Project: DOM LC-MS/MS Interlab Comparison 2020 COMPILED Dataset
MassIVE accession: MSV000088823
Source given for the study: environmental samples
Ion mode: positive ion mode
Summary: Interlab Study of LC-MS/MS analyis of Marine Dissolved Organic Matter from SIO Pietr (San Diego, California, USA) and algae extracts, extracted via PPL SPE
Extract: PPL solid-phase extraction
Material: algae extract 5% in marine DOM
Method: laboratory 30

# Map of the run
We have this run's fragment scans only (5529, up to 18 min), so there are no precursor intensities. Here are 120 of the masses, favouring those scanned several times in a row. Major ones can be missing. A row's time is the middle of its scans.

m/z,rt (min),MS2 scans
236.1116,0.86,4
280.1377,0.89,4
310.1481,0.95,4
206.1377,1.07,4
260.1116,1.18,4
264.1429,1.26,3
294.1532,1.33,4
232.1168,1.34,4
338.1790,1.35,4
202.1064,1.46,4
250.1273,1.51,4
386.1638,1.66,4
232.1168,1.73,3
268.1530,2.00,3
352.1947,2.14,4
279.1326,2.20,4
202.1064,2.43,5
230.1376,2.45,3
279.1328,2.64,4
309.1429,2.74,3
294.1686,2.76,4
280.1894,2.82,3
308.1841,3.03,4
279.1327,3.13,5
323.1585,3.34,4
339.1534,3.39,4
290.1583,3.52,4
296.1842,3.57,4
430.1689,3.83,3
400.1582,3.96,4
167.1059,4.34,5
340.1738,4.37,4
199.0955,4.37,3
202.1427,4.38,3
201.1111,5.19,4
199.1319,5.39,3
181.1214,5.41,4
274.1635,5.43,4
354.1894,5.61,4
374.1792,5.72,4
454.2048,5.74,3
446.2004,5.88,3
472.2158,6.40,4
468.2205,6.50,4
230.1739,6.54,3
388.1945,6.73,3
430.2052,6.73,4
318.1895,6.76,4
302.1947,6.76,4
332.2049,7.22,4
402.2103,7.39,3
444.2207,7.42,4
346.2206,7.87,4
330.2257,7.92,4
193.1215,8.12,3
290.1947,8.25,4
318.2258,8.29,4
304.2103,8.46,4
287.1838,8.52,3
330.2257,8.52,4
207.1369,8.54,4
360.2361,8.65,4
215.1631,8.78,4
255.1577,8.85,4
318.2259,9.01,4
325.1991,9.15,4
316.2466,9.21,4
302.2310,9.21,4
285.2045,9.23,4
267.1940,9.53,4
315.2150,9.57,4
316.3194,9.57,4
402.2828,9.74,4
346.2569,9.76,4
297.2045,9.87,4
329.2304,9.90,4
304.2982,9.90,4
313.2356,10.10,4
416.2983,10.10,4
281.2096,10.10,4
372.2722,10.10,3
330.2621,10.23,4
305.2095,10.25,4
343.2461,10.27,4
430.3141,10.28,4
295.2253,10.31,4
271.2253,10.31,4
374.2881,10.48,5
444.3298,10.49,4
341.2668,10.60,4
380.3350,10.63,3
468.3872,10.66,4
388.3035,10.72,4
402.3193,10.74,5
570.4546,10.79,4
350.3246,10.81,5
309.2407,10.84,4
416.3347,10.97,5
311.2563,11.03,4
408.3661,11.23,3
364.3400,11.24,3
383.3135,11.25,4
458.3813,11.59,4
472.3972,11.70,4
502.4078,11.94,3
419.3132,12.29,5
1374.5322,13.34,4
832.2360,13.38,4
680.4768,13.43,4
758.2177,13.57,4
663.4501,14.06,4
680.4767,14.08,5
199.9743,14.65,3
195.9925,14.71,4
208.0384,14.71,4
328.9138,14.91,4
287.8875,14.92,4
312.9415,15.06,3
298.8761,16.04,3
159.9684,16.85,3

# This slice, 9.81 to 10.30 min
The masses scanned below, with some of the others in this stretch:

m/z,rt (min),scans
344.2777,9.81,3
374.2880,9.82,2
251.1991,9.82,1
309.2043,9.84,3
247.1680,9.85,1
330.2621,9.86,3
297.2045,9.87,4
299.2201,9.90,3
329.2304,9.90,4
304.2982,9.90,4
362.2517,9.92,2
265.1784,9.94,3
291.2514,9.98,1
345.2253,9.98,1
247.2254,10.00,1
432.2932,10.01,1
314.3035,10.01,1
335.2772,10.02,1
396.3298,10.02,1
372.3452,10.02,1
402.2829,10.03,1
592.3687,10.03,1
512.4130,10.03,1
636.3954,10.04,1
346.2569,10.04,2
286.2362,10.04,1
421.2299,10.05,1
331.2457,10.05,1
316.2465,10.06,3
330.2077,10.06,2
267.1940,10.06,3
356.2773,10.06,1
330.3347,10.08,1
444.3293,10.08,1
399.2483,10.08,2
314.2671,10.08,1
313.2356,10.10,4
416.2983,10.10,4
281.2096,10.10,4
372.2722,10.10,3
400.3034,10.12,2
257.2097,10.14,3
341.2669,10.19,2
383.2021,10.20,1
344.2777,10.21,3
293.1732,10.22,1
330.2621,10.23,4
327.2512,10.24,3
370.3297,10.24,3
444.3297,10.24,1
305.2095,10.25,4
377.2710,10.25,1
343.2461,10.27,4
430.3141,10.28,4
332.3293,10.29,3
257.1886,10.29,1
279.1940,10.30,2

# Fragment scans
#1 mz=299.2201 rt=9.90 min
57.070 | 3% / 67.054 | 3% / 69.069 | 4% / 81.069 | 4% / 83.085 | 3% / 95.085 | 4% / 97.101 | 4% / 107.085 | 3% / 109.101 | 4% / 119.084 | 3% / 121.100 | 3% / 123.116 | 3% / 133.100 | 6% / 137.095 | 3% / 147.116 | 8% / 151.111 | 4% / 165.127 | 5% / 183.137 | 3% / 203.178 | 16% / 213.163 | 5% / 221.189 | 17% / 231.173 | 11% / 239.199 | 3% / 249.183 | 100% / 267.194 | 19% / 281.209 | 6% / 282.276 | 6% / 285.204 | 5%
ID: Tentatively the lipid FA 16:2;O2 methyl ester (C17H30O4, [M+H]+). Estimated probability 0.55.
Peak assignments:
  69.069 C5H9+
  81.069 C6H9+
  95.085 C7H11+
  109.101 C8H13+
  133.100 C10H13+
  147.116 C11H15+
  151.111 C10H15O+
  165.127 C11H17O+
  203.178 C15H23+
  213.163 C16H21+
  221.189 C15H25O+
  231.173 C16H23O+
  249.183 C16H25O2+
  267.194 C16H27O3+
  281.209 C17H29O3+
  285.204 C16H29O4+

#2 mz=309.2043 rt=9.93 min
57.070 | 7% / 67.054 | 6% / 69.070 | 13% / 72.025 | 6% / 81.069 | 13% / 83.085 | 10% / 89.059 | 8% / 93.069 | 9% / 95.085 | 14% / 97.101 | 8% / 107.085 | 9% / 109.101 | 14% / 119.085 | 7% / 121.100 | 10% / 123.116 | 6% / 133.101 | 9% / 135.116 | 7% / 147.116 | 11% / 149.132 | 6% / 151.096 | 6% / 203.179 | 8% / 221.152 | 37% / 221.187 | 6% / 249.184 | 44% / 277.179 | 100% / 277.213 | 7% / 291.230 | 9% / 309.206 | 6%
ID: C18H29O4+; most likely C18H28O4 as [M+H]+. No structure assigned. Estimated probability 0.87.
Peak assignments:
  57.070 C4H9+
  67.054 C5H7+
  69.070 C5H9+
  81.069 C6H9+
  83.085 C6H11+
  93.069 C7H9+
  95.085 C7H11+
  97.101 C7H13+
  107.085 C8H11+
  109.101 C8H13+
  119.085 C9H11+
  121.100 C9H13+
  123.116 C9H15+
  133.101 C10H13+
  135.116 C10H15+
  147.116 C11H15+
  149.132 C11H17+
  151.096 C6H15O4+
  203.179 C15H23+
  221.152 C14H21O2+
  249.184 C16H25O2+
  277.179 C17H25O3+
  309.206 precursor

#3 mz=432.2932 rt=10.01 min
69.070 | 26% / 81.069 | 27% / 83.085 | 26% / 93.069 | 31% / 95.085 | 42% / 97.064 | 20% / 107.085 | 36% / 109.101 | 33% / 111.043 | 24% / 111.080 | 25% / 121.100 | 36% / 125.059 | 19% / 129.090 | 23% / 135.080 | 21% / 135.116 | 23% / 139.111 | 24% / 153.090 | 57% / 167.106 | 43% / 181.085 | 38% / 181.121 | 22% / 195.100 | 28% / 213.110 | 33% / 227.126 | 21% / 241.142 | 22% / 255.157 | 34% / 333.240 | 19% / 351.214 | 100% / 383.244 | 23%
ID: Ion formula probably C22H42NO7+. Estimated probability 0.83.
Peak assignments:
  69.070 C5H9+
  81.069 C6H9+
  83.085 C6H11+
  93.069 C7H9+
  95.085 C7H11+
  97.064 C6H9O+
  107.085 C8H11+
  109.101 C8H13+
  111.043 C6H7O2+
  111.080 C7H11O+
  121.100 C9H13+
  125.059 C7H9O2+
  129.090 C7H13O2+
  135.080 C9H11O+
  135.116 C10H15+
  139.111 C9H15O+
  153.090 C9H13O2+
  167.106 C10H15O2+
  181.085 C10H13O3+
  181.121 C11H17O2+
  195.100 C11H15O3+
  227.126 C12H19O4+
  241.142 C13H21O4+
  255.157 C14H23O4+
  333.240 C21H33O3+
  351.214 C20H31O5+

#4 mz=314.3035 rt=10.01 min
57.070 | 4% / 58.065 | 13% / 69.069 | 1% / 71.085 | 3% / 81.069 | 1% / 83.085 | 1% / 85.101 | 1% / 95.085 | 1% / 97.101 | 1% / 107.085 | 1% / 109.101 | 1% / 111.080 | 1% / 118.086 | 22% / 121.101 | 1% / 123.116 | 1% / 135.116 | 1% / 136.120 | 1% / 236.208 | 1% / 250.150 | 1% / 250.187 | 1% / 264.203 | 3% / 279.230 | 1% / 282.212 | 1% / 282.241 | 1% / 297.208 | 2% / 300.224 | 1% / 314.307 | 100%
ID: Tentative formulas, best first: C19H40NO2+ 0.55. If right, neutral C19H39NO2, [M+H]+. Assuming C19H40NO2+: fragment formulas: 118.086 C5H12NO2+, 109.101 C8H13+, 95.085 C7H11+, 85.101 C6H13+, 81.069 C6H9+, 71.085 C5H11+, 58.065 C3H8N+, 57.070 C4H9+.

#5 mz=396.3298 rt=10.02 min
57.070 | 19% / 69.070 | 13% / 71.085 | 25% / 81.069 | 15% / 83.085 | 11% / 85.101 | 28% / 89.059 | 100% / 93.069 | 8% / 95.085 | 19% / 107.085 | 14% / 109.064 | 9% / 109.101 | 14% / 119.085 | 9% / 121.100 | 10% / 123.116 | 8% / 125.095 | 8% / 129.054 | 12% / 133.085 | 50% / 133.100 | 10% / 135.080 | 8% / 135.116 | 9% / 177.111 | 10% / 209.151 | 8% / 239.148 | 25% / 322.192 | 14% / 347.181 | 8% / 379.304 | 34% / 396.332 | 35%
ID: [M+NH4]+ of C20H42O6; a weak lead is 2-[2-[2-[2-(2-decoxyethoxy)ethoxy]ethoxy]ethoxy]ethanol, CCCCCCCCCCOCCOCCOCCOCCOCCO or something close to it. Estimated probability 0.50. Likely class: Organooxygen compounds.
Peak assignments:
  57.070 C4H9+
  69.070 C5H9+
  71.085 C5H11+
  81.069 C6H9+
  83.085 C6H11+
  85.101 C6H13+
  89.059 C4H9O2+
  93.069 C7H9+
  95.085 C7H11+
  107.085 C8H11+
  109.064 C7H9O+
  109.101 C8H13+
  119.085 C9H11+
  121.100 C9H13+
  123.116 C9H15+
  125.095 C8H13O+
  129.054 C6H9O3+
  133.085 C6H13O3+
  133.100 C10H13+
  135.080 C9H11O+
  135.116 C10H15+
  177.111 C8H17O4+
  239.148 C10H23O6+
  379.304 C20H43O6+
  396.332 precursor
Chance of each structure for C20H42O6 [M+NH4]+:
  42% 2-[2-[2-[2-(2-decoxyethoxy)ethoxy]ethoxy]ethoxy]ethanol, CCCCCCCCCCOCCOCCOCCOCCOCCO
  3% CCCCCCC(C)CCOCCOCCOCCOCCOCCO
  55% not listed

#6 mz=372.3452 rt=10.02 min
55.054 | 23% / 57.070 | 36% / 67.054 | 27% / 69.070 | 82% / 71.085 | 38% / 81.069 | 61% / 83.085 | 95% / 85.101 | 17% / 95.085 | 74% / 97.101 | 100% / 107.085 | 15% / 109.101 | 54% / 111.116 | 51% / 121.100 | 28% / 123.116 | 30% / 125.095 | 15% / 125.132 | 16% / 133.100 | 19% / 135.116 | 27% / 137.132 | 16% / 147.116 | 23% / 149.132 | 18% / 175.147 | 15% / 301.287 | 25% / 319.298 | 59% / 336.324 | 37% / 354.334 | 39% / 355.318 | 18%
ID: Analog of FA 22:1 amide; mass difference +34.0055, +H2O2. Formula C22H45NO3, [M+H]+. The formula is firmer than the structure.
Peak assignments:
  55.054 C4H7+
  57.070 C4H9+
  67.054 C5H7+
  69.070 C5H9+
  71.085 C5H11+
  81.069 C6H9+
  83.085 C6H11+
  85.101 C6H13+
  95.085 C7H11+
  97.101 C7H13+
  107.085 C8H11+
  109.101 C8H13+
  111.116 C8H15+
  121.100 C9H13+
  123.116 C9H15+
  125.095 C8H13O+
  125.132 C9H17+
  135.116 C10H15+
  137.132 C10H17+
  149.132 C11H17+
  355.318 C22H43O3+

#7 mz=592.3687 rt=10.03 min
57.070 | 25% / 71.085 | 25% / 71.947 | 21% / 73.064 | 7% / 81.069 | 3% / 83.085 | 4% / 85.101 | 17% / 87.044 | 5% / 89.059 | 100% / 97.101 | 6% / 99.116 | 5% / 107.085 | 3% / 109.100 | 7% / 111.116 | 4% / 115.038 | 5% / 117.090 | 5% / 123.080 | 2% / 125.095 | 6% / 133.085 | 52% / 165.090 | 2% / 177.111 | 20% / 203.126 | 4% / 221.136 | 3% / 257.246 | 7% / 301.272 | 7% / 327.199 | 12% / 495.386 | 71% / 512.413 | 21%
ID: [M+NH4]+ of C26H54O11S; a weak lead is CCCCCCCCCCCCOCCOCCOCCOCCOCCOCCOCCOS(=O)(=O)O or something close to it. Estimated probability 0.54. Likely class: Organic sulfuric acids and derivatives.
Peak assignments:
  57.070 C4H9+
  71.085 C5H11+
  73.064 C4H9O+
  83.085 C6H11+
  85.101 C6H13+
  87.044 C4H7O2+
  89.059 C4H9O2+
  97.101 C7H13+
  99.116 C7H15+
  109.100 C8H13+
  111.116 C8H15+
  115.038 C5H7O3+
  117.090 C6H13O2+
  125.095 C8H13O+
  133.085 C6H13O3+
  177.111 C8H17O4+
  257.246 C16H33O2+
  301.272 C18H37O3+
  327.199 C14H31O8+
  495.386 C26H55O8+

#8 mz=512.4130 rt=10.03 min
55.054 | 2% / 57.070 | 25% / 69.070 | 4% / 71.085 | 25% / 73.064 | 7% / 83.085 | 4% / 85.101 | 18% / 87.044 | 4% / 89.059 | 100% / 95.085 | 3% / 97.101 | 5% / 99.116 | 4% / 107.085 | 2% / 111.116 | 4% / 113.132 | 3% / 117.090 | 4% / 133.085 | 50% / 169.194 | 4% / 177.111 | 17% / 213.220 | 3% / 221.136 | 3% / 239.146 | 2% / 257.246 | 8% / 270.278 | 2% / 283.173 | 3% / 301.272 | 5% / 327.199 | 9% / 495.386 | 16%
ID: Ion formula C26H58NO8+; adduct and structure open. Estimated probability 1.00. Likely class: Organooxygen compounds.
Peak assignments:
  57.070 C4H9+
  69.070 C5H9+
  71.085 C5H11+
  73.064 C4H9O+
  83.085 C6H11+
  85.101 C6H13+
  89.059 C4H9O2+
  97.101 C7H13+
  117.090 C6H13O2+
  133.085 C6H13O3+
  177.111 C8H17O4+
  257.246 C16H33O2+
  327.199 C14H31O8+
  495.386 C26H55O8+

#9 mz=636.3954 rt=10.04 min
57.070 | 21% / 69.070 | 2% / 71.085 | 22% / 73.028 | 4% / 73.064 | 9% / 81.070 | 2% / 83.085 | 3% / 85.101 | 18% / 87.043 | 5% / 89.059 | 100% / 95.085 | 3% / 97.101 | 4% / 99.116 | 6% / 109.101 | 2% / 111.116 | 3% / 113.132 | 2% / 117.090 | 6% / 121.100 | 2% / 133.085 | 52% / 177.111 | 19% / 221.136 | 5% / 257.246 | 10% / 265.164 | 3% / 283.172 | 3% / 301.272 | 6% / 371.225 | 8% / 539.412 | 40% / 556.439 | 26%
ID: Likely CCCCCCCCCCCCOCCOCCOCCOCCOCCOCCOCCOCCOS(=O)(=O)O or a close isomer (C28H58O12S, [M+NH4]+). Estimated probability 0.71. Likely class: Organic sulfuric acids and derivatives.
Peak assignments:
  57.070 C4H9+
  71.085 C5H11+
  73.028 C3H5O2+
  73.064 C4H9O+
  85.101 C6H13+
  87.043 C4H7O2+
  89.059 C4H9O2+
  99.116 C7H15+
  117.090 C6H13O2+
  133.085 C6H13O3+
  177.111 C8H17O4+
  221.136 C10H21O5+
  257.246 C16H33O2+
  301.272 C18H37O3+
  371.225 C16H35O9+
  539.412 C28H59O9+

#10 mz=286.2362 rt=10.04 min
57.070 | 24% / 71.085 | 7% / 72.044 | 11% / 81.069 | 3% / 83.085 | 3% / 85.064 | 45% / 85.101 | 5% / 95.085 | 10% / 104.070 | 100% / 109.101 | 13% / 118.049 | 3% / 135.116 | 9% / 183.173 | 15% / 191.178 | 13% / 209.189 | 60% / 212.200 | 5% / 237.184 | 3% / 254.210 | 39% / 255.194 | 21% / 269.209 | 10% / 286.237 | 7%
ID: Ion formula C16H32NO3+; adduct and structure open. Estimated probability 1.00. Likely class: Carboxylic acids and derivatives.
Peak assignments:
  57.070 C4H9+
  71.085 C5H11+
  72.044 C3H6NO+
  85.064 C5H9O+
  85.101 C6H13+
  95.085 C7H11+
  104.070 C4H10NO2+
  109.101 C8H13+
  135.116 C10H15+
  183.173 C12H23O+
  191.178 C14H23+
  209.189 C14H25O+
  212.200 C13H26NO+
  254.210 C15H28NO2+
  255.194 C15H27O3+
  269.209 C16H29O3+
  286.237 precursor

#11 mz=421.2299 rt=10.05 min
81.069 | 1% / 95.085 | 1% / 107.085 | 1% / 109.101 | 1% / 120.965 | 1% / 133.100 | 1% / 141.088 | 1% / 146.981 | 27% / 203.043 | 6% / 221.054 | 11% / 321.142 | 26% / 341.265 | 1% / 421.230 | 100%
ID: C18H39NaO7P+; most likely C18H39O7P as [M+Na]+. No structure assigned. Estimated probability 1.00. Likely class: Organic phosphoric acids and derivatives.
Peak assignments:
  95.085 C7H11+
  141.088 C6H14NaO2+
  146.981 C2H5NaO4P+
  203.043 C6H13NaO4P+
  221.054 C6H15NaO5P+
  321.142 C12H27NaO6P+
  421.230 precursor
Chance of each structure for C18H39O7P [M+Na]+:
  17% Tri(butoxyethyl)phosphate, CCCCOCCOP(=O)(OCCOCCCC)OCCOCCCC
  83% not listed

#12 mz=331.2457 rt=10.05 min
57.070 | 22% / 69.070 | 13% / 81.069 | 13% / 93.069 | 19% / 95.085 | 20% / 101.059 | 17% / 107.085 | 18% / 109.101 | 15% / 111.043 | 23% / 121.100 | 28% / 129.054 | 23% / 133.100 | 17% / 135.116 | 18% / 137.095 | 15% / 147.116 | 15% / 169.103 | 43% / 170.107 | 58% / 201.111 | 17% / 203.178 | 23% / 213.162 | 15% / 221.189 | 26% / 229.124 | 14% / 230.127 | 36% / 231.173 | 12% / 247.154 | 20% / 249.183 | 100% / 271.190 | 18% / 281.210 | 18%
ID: C18H35O5+; most likely C18H34O5 as [M+H]+. No structure assigned. Estimated probability 0.98. Likely class: Fatty Acyls.
Peak assignments:
  57.070 C4H9+
  69.070 C5H9+
  81.069 C6H9+
  93.069 C7H9+
  95.085 C7H11+
  101.059 C5H9O2+
  107.085 C8H11+
  109.101 C8H13+
  111.043 C6H7O2+
  121.100 C9H13+
  129.054 C6H9O3+
  133.100 C10H13+
  135.116 C10H15+
  137.095 C9H13O+
  147.116 C11H15+
  201.111 C10H17O4+
  203.178 C15H23+
  213.162 C16H21+
  221.189 C15H25O+
  231.173 C16H23O+
  249.183 C16H25O2+
  281.210 C17H29O3+

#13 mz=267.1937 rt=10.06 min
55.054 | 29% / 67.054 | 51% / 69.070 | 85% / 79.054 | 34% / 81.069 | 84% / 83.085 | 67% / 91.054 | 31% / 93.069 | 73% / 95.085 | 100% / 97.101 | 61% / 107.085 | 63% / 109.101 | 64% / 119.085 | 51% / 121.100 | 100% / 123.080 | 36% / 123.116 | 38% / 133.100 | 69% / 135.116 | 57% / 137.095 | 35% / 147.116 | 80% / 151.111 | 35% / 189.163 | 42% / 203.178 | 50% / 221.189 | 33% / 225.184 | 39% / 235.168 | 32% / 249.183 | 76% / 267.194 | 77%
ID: Ion formula C16H27O3+; adduct and structure open. Possibly formed in the source. Estimated probability 0.99.
Peak assignments:
  55.054 C4H7+
  67.054 C5H7+
  69.070 C5H9+
  79.054 C6H7+
  81.069 C6H9+
  83.085 C6H11+
  91.054 C7H7+
  93.069 C7H9+
  95.085 C7H11+
  97.101 C7H13+
  107.085 C8H11+
  109.101 C8H13+
  119.085 C9H11+
  121.100 C9H13+
  123.080 C8H11O+
  123.116 C9H15+
  133.100 C10H13+
  135.116 C10H15+
  137.095 C9H13O+
  147.116 C11H15+
  151.111 C10H15O+
  189.163 C14H21+
  203.178 C15H23+
  221.189 C15H25O+
  225.184 C14H25O2+
  235.168 C15H23O2+
  249.183 C16H25O2+
  267.194 precursor

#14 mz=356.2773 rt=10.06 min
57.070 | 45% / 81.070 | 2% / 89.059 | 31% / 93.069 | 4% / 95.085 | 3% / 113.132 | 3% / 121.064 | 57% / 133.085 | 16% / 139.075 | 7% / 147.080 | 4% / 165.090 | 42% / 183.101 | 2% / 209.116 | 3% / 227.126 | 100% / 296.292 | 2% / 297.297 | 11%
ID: Tentatively CC(C)(C)CC(C)(C)c1ccc(OCCOCCOCCO)cc1 (C20H34O4, [M+NH4]+). Estimated probability 0.60. Likely class: Benzene and substituted derivatives.
Peak assignments:
  57.070 C4H9+
  93.069 C7H9+
  121.064 C8H9O+
  139.075 C8H11O2+
  165.090 C10H13O2+
  227.126 C12H19O4+
Chance of each structure for C20H34O4 [M+NH4]+:
  60% CC(C)(C)CC(C)(C)c1ccc(OCCOCCOCCO)cc1
  40% not listed

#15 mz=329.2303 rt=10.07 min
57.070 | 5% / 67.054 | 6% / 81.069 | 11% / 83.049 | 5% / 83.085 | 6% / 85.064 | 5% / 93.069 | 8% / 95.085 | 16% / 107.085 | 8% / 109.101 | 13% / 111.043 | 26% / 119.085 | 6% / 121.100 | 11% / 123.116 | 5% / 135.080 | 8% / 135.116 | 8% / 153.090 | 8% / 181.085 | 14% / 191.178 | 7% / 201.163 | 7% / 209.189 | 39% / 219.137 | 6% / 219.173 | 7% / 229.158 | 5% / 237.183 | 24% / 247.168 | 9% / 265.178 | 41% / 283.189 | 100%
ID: C18H33O5+; most likely C18H32O5 as [M+H]+. No structure assigned. Estimated probability 0.87.
Peak assignments:
  57.070 C4H9+
  67.054 C5H7+
  81.069 C6H9+
  83.049 C5H7O+
  83.085 C6H11+
  85.064 C5H9O+
  93.069 C7H9+
  95.085 C7H11+
  107.085 C8H11+
  109.101 C8H13+
  111.043 C6H7O2+
  119.085 C9H11+
  121.100 C9H13+
  123.116 C9H15+
  135.080 C9H11O+
  135.116 C10H15+
  153.090 C9H13O2+
  191.178 C14H23+
  201.163 C15H21+
  209.189 C14H25O+
  219.173 C15H23O+
  229.158 C16H21O+
  237.183 C15H25O2+
  247.168 C16H23O2+
  265.178 C16H25O3+
  283.189 C16H27O4+

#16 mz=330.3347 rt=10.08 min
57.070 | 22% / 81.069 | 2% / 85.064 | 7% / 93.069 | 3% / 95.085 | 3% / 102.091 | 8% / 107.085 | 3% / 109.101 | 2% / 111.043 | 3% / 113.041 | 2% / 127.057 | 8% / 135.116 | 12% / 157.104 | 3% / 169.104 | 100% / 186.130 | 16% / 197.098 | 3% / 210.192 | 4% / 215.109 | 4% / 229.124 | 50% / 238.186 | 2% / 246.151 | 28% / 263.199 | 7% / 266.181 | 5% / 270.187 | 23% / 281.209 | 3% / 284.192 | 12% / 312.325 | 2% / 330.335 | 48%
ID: Ion formula probably C20H44NO2+. The call may need more than this one scan. Much of the strong signal is not assigned to this ion.

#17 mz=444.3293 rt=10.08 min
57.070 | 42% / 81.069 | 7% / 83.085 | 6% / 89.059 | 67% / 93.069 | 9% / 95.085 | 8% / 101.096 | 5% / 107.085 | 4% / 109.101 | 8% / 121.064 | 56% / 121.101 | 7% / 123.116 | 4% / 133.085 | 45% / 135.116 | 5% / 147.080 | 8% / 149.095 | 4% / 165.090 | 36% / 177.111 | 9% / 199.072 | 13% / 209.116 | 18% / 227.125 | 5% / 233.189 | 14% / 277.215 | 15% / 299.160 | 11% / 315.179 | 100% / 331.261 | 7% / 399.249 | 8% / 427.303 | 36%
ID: [M+NH4]+ of C24H42O6; a weak lead is CC(C)(C)CC(C)(C)c1ccc(OCCOCCOCCOCCOCCO)cc1 or something close to it. Estimated probability 0.52. Likely class: Benzene and substituted derivatives.
Peak assignments:
  57.070 C4H9+
  81.069 C6H9+
  83.085 C6H11+
  93.069 C7H9+
  95.085 C7H11+
  101.096 C6H13O+
  107.085 C8H11+
  109.101 C8H13+
  121.064 C8H9O+
  121.101 C9H13+
  135.116 C10H15+
  147.080 C10H11O+
  149.095 C10H13O+
  165.090 C10H13O2+
  209.116 C12H17O3+
  233.189 C16H25O+
  315.179 C16H27O6+
  331.261 C22H35O2+
  427.303 C24H43O6+
Chance of each structure for C24H42O6 [M+NH4]+:
  44% CC(C)(C)CC(C)(C)c1ccc(OCCOCCOCCOCCOCCO)cc1
  56% not listed

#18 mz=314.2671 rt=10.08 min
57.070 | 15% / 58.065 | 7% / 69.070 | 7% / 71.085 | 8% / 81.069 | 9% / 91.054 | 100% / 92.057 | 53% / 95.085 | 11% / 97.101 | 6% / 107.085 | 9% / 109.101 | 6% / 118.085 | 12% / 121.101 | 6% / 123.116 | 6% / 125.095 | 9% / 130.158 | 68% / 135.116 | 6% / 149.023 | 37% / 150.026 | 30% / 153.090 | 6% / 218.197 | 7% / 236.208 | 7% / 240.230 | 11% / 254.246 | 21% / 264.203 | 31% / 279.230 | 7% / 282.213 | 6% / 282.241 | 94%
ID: C18H36NO3+; most likely C18H35NO3 as [M+H]+. No structure assigned. Estimated probability 0.89.
Peak assignments:
  57.070 C4H9+
  58.065 C3H8N+
  69.070 C5H9+
  71.085 C5H11+
  81.069 C6H9+
  91.054 C7H7+
  95.085 C7H11+
  97.101 C7H13+
  107.085 C8H11+
  109.101 C8H13+
  118.085 C5H12NO2+
  121.101 C9H13+
  123.116 C9H15+
  125.095 C8H13O+
  130.158 C8H20N+
  135.116 C10H15+
  153.090 C9H13O2+
  240.230 C15H30NO+
  254.246 C16H32NO+
  279.230 C18H31O2+
  282.241 C17H32NO2+

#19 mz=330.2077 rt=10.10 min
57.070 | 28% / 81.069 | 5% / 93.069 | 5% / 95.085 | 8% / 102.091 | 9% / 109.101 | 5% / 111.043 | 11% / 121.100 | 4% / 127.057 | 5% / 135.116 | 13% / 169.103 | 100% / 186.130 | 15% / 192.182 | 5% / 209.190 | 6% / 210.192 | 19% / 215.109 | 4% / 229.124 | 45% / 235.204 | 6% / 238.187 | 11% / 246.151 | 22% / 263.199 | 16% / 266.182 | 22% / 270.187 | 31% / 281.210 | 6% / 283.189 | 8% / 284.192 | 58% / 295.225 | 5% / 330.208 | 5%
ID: C17H32NO3S+; most likely C17H31NO3S as [M+H]+. No structure assigned. This scan alone may not settle the call. Estimated probability 0.86.
Peak assignments:
  57.070 C4H9+
  81.069 C6H9+
  93.069 C7H9+
  95.085 C7H11+
  102.091 C5H12NO+
  109.101 C8H13+
  111.043 C6H7O2+
  121.100 C9H13+
  127.057 C7H11S+
  135.116 C10H15+
  169.103 C10H17S+
  186.130 C10H20NS+
  209.190 C14H25O+
  215.109 C11H19O2S+
  229.124 C12H21O2S+
  235.204 C16H27O+
  246.151 C12H24NO2S+
  263.199 C17H27O2+
  270.187 C15H28NOS+
  281.210 C17H29O3+
  330.208 precursor

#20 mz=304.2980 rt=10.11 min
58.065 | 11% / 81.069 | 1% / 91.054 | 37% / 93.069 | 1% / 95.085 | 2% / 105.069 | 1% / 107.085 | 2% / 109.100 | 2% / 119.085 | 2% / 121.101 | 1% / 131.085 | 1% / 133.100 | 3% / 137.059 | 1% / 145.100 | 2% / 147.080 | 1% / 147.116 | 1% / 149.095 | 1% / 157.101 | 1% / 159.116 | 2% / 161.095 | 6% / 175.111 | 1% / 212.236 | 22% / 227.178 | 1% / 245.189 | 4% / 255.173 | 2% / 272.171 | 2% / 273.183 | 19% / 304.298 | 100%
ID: Ion formula probably C21H38N+. Another ion of the same compound would help confirm this. Estimated probability 0.53.
Peak assignments:
  58.065 C3H8N+
  81.069 C6H9+
  91.054 C7H7+
  95.085 C7H11+
  107.085 C8H11+
  109.100 C8H13+
  119.085 C9H11+
  133.100 C10H13+
  145.100 C11H13+
  159.116 C12H15+
  212.236 C14H30N+
  304.298 precursor

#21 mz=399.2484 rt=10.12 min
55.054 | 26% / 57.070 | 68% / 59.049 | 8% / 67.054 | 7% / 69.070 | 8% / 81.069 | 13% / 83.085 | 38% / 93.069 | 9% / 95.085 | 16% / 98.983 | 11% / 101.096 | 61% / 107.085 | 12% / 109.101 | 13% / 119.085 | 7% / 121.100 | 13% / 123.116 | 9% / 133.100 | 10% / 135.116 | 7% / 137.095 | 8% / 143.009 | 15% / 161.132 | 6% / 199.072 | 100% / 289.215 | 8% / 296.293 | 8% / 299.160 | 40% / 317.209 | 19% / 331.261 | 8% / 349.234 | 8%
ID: Comes out with scan 11, and the two masses fit one molecule, C18H39O7P, as [M+Na]+ there and [M+H]+ here. Tri(butoxyethyl)phosphate, CCCCOCCOP(=O)(OCCOCCCC)OCCOCCCC; C18H39O7P, [M+H]+. No standard was run. Estimated probability 0.91. Likely class: Organic phosphoric acids and derivatives.
Peak assignments:
  55.054 C4H7+
  57.070 C4H9+
  59.049 C3H7O+
  67.054 C5H7+
  69.070 C5H9+
  81.069 C6H9+
  83.085 C6H11+
  93.069 C7H9+
  95.085 C7H11+
  98.983 H4O4P+
  101.096 C6H13O+
  107.085 C8H11+
  109.101 C8H13+
  119.085 C9H11+
  121.100 C9H13+
  123.116 C9H15+
  133.100 C10H13+
  135.116 C10H15+
  137.095 C9H13O+
  143.009 C2H8O5P+
  161.132 C12H17+
  199.072 C6H16O5P+
  299.160 C12H28O6P+
Chance of each structure for C18H39O7P [M+H]+:
  91% Tri(butoxyethyl)phosphate, CCCCOCCOP(=O)(OCCOCCCC)OCCOCCCC
  9% not listed

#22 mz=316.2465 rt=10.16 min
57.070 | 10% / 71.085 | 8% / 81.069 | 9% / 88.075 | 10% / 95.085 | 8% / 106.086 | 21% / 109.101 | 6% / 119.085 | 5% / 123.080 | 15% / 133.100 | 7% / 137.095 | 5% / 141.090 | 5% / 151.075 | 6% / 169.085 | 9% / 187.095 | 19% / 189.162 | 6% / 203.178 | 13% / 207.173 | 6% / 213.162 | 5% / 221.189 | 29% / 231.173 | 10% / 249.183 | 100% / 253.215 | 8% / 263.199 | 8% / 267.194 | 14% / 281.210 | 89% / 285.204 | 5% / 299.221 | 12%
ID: Ion formula C17H34NO4+; adduct and structure open. Estimated probability 1.00.
Peak assignments:
  57.070 C4H9+
  71.085 C5H11+
  81.069 C6H9+
  95.085 C7H11+
  109.101 C8H13+
  119.085 C9H11+
  123.080 C8H11O+
  133.100 C10H13+
  137.095 C9H13O+
  141.090 C8H13O2+
  151.075 C9H11O2+
  169.085 C9H13O3+
  187.095 C9H15O4+
  189.162 C14H21+
  203.178 C15H23+
  207.173 C14H23O+
  213.162 C16H21+
  221.189 C15H25O+
  231.173 C16H23O+
  249.183 C16H25O2+
  253.215 C16H29O2+
  263.199 C17H27O2+
  267.194 C16H27O3+
  281.210 C17H29O3+
  285.204 C16H29O4+
  299.221 C17H31O4+

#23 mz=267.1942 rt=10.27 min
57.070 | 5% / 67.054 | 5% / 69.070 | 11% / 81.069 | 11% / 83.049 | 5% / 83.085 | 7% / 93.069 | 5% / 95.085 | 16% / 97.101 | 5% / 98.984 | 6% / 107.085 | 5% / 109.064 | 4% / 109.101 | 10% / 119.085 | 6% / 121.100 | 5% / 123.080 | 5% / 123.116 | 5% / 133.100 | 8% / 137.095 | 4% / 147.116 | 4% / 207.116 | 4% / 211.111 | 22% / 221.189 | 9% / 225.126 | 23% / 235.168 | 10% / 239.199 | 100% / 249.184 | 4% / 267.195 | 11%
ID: Ion formula C16H27O3+; adduct and structure open. Estimated probability 0.99.
Peak assignments:
  57.070 C4H9+
  67.054 C5H7+
  69.070 C5H9+
  81.069 C6H9+
  83.049 C5H7O+
  83.085 C6H11+
  93.069 C7H9+
  95.085 C7H11+
  97.101 C7H13+
  107.085 C8H11+
  109.101 C8H13+
  119.085 C9H11+
  121.100 C9H13+
  123.080 C8H11O+
  123.116 C9H15+
  133.100 C10H13+
  137.095 C9H13O+
  221.189 C15H25O+
  235.168 C15H23O2+
  239.199 C15H27O2+
  249.184 C16H25O2+
  267.195 precursor

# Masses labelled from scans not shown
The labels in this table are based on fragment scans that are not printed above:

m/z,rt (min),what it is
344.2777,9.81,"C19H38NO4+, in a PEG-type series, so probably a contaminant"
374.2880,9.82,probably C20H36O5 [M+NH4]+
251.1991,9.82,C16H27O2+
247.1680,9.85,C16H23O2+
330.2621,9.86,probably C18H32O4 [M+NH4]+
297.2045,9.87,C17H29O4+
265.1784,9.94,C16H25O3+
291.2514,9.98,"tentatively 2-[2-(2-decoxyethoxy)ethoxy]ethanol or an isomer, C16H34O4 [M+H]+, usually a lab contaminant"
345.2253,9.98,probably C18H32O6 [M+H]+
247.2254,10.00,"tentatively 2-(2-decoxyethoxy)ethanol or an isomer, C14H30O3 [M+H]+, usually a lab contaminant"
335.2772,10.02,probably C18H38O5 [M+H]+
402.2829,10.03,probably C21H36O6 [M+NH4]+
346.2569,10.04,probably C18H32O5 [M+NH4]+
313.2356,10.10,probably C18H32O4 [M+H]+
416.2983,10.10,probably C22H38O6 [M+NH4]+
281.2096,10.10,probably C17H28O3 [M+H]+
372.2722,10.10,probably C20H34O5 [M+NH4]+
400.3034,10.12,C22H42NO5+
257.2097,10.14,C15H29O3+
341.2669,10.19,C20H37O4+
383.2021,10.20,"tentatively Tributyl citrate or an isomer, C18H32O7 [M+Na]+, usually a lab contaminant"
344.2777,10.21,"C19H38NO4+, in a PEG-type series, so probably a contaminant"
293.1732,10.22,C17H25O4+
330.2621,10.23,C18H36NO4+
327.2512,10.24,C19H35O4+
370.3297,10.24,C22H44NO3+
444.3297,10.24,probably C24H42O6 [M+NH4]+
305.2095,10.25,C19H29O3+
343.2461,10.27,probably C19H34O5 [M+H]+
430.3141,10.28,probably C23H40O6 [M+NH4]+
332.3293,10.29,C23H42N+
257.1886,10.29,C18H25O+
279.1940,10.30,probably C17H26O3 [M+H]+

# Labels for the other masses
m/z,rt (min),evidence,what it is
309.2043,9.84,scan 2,probably C18H28O4 [M+H]+
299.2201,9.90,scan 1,"tentatively FA 16:2;O2 methyl ester, C17H30O4 [M+H]+"
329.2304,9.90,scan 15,probably C18H32O5 [M+H]+
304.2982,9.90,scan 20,tentatively C21H38N+
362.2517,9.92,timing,probably [M+NH4]+ of the molecule that gives 345.2253 (C18H32O6)
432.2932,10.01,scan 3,tentatively C22H42NO7+
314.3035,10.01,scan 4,unknown
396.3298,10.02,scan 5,"tentatively 2-[2-[2-[2-(2-decoxyethoxy)ethoxy]ethoxy]ethoxy]ethanol or an isomer, C20H42O6 [M+NH4]+, usually a lab contaminant"
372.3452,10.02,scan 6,probably C22H45NO3 [M+H]+
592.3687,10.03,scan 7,"tentatively CCCCCCCCCCCCOCCOCCOCCOCCOCCOCCOCCOS(=O)(=O)O or an isomer, C26H54O11S [M+NH4]+, usually a lab contaminant"
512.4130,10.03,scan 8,C26H58NO8+
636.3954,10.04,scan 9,"likely CCCCCCCCCCCCOCCOCCOCCOCCOCCOCCOCCOCCOS(=O)(=O)O or an isomer, C28H58O12S [M+NH4]+, usually a lab contaminant"
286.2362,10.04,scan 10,C16H32NO3+
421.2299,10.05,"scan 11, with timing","probably [M+Na]+ of the molecule that gives 399.2483 (Tri(butoxyethyl)phosphate), usually a lab contaminant"
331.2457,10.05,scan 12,probably C18H34O5 [M+H]+
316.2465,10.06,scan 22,C17H34NO4+
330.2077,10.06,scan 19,probably C17H31NO3S [M+H]+
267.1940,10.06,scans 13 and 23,C16H27O3+
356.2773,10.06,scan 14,"tentatively CC(C)(C)CC(C)(C)c1ccc(OCCOCCOCCO)cc1, C20H34O4 [M+NH4]+, usually a lab contaminant"
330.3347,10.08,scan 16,tentatively C20H44NO2+ (the spectrum may be mixed)
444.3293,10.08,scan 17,"tentatively CC(C)(C)CC(C)(C)c1ccc(OCCOCCOCCOCCOCCO)cc1 or an isomer, C24H42O6 [M+NH4]+, usually a lab contaminant"
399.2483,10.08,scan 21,"Tri(butoxyethyl)phosphate, C18H39O7P [M+H]+, usually a lab contaminant"
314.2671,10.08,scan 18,probably C18H35NO3 [M+H]+
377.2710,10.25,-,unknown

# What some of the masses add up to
- At 9.98 min, 2 masses probably come from one molecule, C18H32O6: 345.2253 [M+H]+ and 362.2517 [M+NH4]+.
- At 10.08 min, 2 masses probably come from one molecule, Tri(butoxyethyl)phosphate (C18H39O7P), usually a lab contaminant: 399.2483 [M+H]+ and 421.2299 [M+Na]+.